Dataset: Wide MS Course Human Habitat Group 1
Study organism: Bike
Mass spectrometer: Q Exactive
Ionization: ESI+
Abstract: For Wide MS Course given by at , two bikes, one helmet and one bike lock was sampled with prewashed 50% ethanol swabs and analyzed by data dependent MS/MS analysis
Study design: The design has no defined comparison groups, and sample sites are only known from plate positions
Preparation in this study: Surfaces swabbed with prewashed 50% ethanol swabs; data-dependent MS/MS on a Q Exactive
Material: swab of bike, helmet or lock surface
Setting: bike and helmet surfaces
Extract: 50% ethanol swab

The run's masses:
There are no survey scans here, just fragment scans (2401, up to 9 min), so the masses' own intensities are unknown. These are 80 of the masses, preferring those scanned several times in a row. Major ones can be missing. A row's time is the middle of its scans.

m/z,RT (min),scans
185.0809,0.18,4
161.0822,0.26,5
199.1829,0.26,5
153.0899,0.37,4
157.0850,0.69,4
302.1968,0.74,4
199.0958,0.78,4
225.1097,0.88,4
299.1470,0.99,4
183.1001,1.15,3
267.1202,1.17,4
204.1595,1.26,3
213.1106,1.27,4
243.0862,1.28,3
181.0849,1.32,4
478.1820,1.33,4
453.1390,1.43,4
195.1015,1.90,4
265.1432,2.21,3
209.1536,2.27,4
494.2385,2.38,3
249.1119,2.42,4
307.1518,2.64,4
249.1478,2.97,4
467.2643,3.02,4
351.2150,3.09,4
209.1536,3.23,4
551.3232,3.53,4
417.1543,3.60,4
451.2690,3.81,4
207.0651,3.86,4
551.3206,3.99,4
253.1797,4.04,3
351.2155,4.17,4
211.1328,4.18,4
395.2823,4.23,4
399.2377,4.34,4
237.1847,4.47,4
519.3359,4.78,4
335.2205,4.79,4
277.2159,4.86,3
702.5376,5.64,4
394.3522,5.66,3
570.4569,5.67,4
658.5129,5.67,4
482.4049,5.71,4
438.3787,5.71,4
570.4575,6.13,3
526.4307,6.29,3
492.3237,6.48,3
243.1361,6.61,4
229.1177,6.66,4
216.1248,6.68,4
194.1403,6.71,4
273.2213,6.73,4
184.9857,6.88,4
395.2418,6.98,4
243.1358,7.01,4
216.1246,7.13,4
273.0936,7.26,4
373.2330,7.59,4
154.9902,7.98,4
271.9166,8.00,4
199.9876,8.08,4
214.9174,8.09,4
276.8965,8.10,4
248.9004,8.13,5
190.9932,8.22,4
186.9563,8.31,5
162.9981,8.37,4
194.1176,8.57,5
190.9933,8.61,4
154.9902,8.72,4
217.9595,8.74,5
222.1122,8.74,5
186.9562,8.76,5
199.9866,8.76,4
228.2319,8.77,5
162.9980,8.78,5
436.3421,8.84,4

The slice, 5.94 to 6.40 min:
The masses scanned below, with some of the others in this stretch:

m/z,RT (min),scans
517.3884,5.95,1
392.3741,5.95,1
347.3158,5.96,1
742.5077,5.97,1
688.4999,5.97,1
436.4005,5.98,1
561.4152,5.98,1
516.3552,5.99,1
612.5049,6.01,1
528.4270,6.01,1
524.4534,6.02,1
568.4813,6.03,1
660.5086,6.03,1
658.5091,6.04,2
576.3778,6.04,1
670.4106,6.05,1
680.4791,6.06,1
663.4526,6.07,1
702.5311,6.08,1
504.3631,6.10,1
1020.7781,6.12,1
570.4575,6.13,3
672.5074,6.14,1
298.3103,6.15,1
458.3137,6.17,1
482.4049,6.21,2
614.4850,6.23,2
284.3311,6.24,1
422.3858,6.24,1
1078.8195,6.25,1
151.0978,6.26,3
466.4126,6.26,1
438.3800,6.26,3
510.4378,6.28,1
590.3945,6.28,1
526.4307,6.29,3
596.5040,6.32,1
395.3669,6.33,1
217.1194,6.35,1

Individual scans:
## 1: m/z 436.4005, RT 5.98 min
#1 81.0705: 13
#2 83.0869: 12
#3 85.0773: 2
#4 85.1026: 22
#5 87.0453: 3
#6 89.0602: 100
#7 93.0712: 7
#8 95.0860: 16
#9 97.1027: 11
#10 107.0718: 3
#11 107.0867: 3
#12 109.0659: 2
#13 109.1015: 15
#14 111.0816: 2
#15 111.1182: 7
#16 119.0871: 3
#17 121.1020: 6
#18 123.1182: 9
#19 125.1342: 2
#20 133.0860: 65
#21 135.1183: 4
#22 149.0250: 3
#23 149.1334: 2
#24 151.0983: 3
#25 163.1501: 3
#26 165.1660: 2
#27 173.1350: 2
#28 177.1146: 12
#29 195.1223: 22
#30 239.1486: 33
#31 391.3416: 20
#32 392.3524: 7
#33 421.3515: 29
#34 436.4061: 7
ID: Likely formula C24H50O5 ([M+NH4]+, ion C24H54NO5+). Confidence 0.81.
Fragment ions: 81.0705 C6H9+; 95.0860 C7H11+; 109.1015 C8H13+; 195.1223 C8H19O5+; 391.3416 C22H47O5+ loss of C2H7N
Possible structures for C24H50O5 [M+NH4]+ (probability): 0.50 2-[2-[2-(2-hexadecoxyethoxy)ethoxy]ethoxy]ethanol, CCCCCCCCCCCCCCCCOCCOCCOCCOCCO; 0.50 other

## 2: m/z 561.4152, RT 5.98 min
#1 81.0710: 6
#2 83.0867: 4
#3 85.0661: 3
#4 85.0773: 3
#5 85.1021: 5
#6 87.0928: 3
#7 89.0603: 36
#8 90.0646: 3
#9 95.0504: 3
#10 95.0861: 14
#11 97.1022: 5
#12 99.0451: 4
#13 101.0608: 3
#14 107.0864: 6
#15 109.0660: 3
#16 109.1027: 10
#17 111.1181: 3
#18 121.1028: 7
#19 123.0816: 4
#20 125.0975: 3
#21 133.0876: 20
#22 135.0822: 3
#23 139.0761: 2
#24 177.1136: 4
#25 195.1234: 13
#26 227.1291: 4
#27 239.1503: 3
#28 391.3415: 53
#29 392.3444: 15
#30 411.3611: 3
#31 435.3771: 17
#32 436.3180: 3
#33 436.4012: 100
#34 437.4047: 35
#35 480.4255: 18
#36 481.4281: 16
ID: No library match. Formula: undetermined. Fragments with one fitting formula: 107.0864 C8H11+, 95.0861 C7H11+, 89.0603 C4H9O2+.

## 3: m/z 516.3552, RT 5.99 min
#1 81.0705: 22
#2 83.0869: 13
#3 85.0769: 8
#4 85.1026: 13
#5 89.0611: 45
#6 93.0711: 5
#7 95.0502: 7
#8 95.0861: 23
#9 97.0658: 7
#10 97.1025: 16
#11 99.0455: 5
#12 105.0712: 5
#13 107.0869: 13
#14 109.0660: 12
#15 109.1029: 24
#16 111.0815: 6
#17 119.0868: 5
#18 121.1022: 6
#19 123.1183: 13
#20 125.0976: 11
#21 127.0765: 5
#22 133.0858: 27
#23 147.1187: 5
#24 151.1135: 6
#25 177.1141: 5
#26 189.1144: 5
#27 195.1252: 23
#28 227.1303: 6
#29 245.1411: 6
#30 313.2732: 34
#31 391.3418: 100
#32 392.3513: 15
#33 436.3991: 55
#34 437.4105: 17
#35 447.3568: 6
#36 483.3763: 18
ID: Tentative composition C24H54NO8S+. This spectrum alone may not be enough to confirm it.

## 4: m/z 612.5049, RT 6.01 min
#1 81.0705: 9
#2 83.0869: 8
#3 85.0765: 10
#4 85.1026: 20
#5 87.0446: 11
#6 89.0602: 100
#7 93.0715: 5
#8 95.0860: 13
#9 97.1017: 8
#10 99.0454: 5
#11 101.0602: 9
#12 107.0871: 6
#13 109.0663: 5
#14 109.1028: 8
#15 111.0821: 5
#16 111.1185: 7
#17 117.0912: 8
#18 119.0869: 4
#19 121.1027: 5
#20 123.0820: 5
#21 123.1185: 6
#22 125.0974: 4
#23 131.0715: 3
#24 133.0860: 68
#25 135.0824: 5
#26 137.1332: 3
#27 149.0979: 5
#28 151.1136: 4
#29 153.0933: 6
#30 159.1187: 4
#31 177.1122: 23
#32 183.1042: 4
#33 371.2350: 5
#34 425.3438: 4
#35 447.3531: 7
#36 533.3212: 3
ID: Tentative composition C32H70NO9+. Confidence 0.56.
Fragment ions: 81.0705 C6H9+; 87.0446 C4H7O2+; 95.0860 C7H11+; 97.1017 C7H13+; 101.0602 C5H9O2+; 117.0912 C6H13O2+
Possible structures for C32H66O9 [M+NH4]+ (probability): 0.43 CCCCCCCCCCCCCCCCOCCOCCOCCOCCOCCOCCOCCOCCO; 0.57 other

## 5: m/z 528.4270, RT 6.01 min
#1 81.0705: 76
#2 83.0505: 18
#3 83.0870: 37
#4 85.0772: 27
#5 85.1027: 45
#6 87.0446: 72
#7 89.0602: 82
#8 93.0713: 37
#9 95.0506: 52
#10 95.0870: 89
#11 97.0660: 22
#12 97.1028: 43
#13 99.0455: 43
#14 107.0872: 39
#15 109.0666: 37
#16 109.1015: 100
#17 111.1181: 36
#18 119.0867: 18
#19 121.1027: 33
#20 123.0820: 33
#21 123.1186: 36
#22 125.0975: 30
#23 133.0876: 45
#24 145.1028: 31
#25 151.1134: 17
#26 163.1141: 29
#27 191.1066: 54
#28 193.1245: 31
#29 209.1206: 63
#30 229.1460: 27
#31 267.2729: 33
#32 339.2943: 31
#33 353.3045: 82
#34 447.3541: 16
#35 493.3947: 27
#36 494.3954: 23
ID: Tentative composition C30H58NO6+. This scan alone may not settle the call.

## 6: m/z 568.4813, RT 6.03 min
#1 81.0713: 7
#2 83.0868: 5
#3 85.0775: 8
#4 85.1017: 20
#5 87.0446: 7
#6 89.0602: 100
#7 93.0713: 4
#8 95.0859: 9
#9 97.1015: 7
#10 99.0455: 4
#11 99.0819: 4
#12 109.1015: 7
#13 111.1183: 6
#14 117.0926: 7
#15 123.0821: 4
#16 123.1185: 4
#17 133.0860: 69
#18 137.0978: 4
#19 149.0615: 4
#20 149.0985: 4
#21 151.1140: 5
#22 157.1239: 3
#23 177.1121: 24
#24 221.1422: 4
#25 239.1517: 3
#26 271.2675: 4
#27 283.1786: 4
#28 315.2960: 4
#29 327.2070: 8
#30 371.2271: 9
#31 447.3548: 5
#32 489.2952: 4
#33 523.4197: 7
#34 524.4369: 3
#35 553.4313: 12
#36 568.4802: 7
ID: Tentative composition C30H66NO8+. Confidence 0.54.
Fragment ions: 85.1017 C6H13+; 87.0446 C4H7O2+; 95.0859 C7H11+; 97.1015 C7H13+; 109.1015 C8H13+; 523.4197 C28H59O8+ loss of C2H7N; 568.4802 precursor
Possible structures for C30H62O8 [M+NH4]+ (probability): 0.29 CCCCCCCCCCCCCCCCOCCOCCOCCOCCOCCOCCOCCO; 0.71 other

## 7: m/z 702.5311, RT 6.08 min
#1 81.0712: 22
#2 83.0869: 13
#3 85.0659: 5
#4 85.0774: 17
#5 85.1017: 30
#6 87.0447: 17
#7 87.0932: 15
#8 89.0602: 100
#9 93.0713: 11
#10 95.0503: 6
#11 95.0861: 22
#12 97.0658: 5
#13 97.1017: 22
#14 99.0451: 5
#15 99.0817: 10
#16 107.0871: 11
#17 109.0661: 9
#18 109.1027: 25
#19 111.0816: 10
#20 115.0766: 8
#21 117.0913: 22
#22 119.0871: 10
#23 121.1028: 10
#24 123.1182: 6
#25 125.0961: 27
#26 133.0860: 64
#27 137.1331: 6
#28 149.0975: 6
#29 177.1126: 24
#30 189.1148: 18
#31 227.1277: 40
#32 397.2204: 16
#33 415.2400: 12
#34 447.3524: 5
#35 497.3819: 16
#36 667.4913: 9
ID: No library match. Formula: undetermined. Fragments with one fitting formula: 137.1331 C10H17+, 117.0913 C6H13O2+, 97.1017 C7H13+, 95.0861 C7H11+, 89.0602 C4H9O2+, 87.0447 C4H7O2+, 85.1017 C6H13+.

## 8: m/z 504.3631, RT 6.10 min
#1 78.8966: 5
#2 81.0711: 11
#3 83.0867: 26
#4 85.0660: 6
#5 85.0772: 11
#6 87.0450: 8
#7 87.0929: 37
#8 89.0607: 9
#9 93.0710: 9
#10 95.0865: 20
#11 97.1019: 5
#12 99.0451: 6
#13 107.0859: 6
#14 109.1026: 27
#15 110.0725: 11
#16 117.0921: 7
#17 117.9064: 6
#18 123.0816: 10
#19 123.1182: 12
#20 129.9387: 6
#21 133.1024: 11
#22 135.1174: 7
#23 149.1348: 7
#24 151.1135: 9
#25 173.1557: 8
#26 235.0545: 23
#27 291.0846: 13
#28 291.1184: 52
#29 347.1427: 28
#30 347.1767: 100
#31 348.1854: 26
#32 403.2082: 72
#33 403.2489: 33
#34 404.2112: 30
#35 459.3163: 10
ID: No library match. Formula: undetermined. Fragments with one fitting formula: 135.1174 C10H15+, 107.0859 C8H11+, 97.1019 C7H13+.

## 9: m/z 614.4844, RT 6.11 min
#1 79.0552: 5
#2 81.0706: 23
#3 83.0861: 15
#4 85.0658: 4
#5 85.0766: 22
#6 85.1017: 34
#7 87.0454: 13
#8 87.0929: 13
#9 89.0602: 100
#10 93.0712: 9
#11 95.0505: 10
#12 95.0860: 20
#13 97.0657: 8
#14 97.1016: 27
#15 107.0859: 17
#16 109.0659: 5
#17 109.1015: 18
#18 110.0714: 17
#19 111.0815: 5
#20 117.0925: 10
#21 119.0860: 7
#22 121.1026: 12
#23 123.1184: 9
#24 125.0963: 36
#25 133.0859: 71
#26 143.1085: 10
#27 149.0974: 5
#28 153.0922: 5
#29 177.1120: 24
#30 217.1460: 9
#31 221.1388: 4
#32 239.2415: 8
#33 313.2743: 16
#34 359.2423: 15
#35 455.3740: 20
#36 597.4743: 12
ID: Likely formula C31H64O10 ([M+NH4]+, ion C31H68NO10+). Confidence 0.72.
Fragment ions: 79.0552 C6H7+; 81.0706 C6H9+; 83.0861 C6H11+; 85.0658 C5H9O+; 85.1017 C6H13+; 89.0602 C4H9O2+; 95.0860 C7H11+; 97.0657 C6H9O+; 97.1016 C7H13+; 107.0859 C8H11+; 109.1015 C8H13+; 119.0860 C9H11+; 177.1120 C8H17O4+; 221.1388 C10H21O5+; 313.2743 C19H37O3+
Possible structures for C31H64O10 [M+NH4]+ (probability): 0.20 CCCCCCCCCCCCCOCCOCCOCCOCCOCCOCCOCCOCCOCCO; 0.80 other

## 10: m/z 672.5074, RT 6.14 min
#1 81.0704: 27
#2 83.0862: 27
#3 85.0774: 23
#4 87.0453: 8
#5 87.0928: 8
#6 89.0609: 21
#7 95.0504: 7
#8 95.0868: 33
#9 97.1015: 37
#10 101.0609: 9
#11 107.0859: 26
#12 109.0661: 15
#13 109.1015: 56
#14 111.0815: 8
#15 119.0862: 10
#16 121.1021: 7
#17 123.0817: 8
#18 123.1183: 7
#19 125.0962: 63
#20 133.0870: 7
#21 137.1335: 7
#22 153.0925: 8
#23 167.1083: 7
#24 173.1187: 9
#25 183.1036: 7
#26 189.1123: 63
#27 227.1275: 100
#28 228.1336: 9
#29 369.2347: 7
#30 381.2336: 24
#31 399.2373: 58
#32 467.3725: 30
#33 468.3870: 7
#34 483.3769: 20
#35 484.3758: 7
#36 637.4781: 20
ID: Tentative composition C37H70NO9+.
Fragment ions: 81.0704 C6H9+; 83.0862 C6H11+; 97.1015 C7H13+; 107.0859 C8H11+; 109.1015 C8H13+; 111.0815 C7H11O+; 119.0862 C9H11+; 137.1335 C10H17+; 189.1123 C9H17O4+; 227.1275 C12H19O4+; 399.2373 C21H35O7+; 467.3725 C28H51O5+

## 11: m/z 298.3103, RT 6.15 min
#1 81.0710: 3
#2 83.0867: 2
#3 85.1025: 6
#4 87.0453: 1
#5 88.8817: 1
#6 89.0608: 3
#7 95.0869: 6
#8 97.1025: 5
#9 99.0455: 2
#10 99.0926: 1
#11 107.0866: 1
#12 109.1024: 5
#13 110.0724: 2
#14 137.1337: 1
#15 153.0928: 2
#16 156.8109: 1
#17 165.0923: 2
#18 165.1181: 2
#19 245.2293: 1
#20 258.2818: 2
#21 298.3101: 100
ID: Ion formula C19H40NO+; adduct and structure open.

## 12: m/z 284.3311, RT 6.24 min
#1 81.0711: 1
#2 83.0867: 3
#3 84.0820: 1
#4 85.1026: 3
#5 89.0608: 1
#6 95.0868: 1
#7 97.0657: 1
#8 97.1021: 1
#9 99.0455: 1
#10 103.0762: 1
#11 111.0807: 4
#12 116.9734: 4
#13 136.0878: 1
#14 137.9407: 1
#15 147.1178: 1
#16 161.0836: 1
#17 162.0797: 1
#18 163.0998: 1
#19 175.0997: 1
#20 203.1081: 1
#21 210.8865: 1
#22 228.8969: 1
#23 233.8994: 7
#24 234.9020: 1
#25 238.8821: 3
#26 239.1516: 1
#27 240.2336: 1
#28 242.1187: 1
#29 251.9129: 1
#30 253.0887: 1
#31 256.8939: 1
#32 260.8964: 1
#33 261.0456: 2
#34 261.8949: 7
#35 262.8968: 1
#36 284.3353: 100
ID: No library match. Formula: undetermined.

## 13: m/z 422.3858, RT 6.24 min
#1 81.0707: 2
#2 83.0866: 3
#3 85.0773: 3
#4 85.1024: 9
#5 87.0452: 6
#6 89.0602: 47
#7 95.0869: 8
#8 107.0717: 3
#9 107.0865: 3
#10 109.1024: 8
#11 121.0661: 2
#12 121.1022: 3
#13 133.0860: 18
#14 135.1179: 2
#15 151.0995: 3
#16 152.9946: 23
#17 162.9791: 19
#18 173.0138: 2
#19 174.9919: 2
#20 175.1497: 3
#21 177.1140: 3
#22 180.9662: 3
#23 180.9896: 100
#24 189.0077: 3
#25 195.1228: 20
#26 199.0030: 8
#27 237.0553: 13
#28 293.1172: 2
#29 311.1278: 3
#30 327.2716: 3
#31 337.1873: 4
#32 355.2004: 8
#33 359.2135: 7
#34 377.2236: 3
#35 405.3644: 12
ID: Likely formula C23H48O5 ([M+NH4]+, ion C23H52NO5+). Some main peaks are unassigned, so the spectrum may be mixed.

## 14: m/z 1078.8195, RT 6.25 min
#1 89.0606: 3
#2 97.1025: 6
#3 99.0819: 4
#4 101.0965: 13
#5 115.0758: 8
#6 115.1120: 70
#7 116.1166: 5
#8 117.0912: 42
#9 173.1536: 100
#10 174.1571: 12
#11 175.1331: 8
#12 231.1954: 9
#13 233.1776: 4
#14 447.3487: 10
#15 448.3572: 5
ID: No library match. Formula: undetermined. Fragments with one fitting formula: 117.0912 C6H13O2+, 115.1120 C7H15O+, 115.0758 C6H11O2+, 101.0965 C6H13O+.

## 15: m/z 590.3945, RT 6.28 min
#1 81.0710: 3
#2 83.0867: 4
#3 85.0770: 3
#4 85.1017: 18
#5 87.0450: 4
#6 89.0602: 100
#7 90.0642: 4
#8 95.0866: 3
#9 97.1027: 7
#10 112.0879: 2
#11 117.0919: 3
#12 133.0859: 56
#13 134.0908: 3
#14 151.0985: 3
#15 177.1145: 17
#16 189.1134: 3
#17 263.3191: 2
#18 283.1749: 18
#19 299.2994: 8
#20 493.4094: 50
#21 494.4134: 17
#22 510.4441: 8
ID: Tentative composition C27H60NO10S+. Confidence 0.63.
Fragment ions: 85.1017 C6H13+; 89.0602 C4H9O2+; 177.1145 C11H15NO+•; 283.1749 C12H27O7+; 493.4094 C27H57O7+ loss of H3NO3S
Possible structures for C27H56O10S [M+NH4]+ (probability): 0.49 CCCCCCCCCCCCCCCOCCOCCOCCOCCOCCOCCOS(=O)(=O)O; 0.51 other

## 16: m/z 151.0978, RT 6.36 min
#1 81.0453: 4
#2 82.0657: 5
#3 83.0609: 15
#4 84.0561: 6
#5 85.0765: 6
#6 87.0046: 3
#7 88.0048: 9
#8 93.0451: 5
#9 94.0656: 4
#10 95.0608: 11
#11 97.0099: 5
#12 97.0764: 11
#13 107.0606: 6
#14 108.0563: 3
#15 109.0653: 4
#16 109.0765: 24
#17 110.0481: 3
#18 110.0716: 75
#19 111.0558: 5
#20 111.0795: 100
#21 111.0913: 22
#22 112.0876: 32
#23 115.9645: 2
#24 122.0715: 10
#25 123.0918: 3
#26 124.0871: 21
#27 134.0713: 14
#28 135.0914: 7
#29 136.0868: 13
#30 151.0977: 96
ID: Ion formula C7H11N4+; adduct and structure open. Confidence 0.99.
Fragment ions: 82.0657 C5H8N+ loss of C2H3N3; 83.0609 C4H7N2+ loss of C3H4N2; 84.0561 C3H6N3+ loss of C4H5N; 85.0765 C4H9N2+ loss of C3H2N2; 93.0451 C5H5N2+ loss of C2H6N2; 94.0656 C6H8N+ loss of CH3N3; 95.0608 C5H7N2+ loss of C2H4N2; 97.0764 C5H9N2+ loss of C2H2N2; 107.0606 C6H7N2+ loss of CH4N2; 109.0765 C6H9N2+ loss of CH2N2; 110.0716 C5H8N3+ loss of C2H3N; 111.0913 C6H11N2+ loss of CN2; 112.0876 C5H10N3+ loss of C2HN; 122.0715 C6H8N3+ loss of CH3N; 124.0871 C6H10N3+ loss of HCN; 134.0713 C7H8N3+ loss of NH3; 151.0977 precursor

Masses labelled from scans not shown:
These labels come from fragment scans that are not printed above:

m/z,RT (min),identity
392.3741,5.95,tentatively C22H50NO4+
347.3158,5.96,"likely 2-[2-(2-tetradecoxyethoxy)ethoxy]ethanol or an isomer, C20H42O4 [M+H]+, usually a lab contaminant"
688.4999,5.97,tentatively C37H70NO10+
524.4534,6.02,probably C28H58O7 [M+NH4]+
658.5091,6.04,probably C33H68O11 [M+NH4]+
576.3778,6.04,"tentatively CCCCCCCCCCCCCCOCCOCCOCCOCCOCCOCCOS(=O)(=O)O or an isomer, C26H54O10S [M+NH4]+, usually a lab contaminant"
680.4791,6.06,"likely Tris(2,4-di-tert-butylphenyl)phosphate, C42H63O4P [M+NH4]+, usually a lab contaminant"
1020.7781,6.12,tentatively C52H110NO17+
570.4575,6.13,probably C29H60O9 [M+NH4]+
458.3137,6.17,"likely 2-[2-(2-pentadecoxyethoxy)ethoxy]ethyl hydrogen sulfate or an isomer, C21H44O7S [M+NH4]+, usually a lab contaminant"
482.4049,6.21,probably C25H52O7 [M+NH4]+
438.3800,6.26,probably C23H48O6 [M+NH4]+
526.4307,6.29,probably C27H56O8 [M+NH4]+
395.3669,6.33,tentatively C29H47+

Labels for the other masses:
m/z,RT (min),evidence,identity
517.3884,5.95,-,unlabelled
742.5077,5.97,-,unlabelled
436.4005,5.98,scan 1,probably C24H50O5 [M+NH4]+
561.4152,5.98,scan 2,unlabelled
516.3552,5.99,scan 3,tentatively C24H54NO8S+
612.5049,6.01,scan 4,tentatively C32H70NO9+
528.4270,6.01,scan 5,tentatively C30H58NO6+
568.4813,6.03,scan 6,tentatively C30H66NO8+
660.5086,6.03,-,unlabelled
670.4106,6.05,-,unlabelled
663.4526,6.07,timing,"probably [M+H]+ of the molecule that gives 680.4791 (likely Tris(2,4-di-tert-butylphenyl)phosphate), usually a lab contaminant"
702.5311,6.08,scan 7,unlabelled
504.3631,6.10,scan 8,unlabelled
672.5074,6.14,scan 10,tentatively C37H70NO9+
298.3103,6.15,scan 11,probably C19H40NO+
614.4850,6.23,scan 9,probably C31H64O10 [M+NH4]+
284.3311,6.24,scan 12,unlabelled
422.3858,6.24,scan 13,"probably C23H48O5 [M+NH4]+ (the spectrum may be mixed), in a PEG-type series, so probably a contaminant"
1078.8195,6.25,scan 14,unlabelled
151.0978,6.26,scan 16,C7H11N4+
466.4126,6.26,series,"likely an ethoxylated polymer, in a series with steps of C2H4O"
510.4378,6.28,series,"likely an ethoxylated polymer, in a series with steps of C2H4O"
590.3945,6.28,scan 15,tentatively C27H60NO10S+
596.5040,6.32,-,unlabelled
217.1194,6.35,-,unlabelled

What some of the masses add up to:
- At 6.06 min, 2 masses probably come from one molecule, likely Tris(2,4-di-tert-butylphenyl)phosphate (C42H63O4P), usually a lab contaminant: 680.4791 [M+NH4]+ and 663.4526 [M+H]+.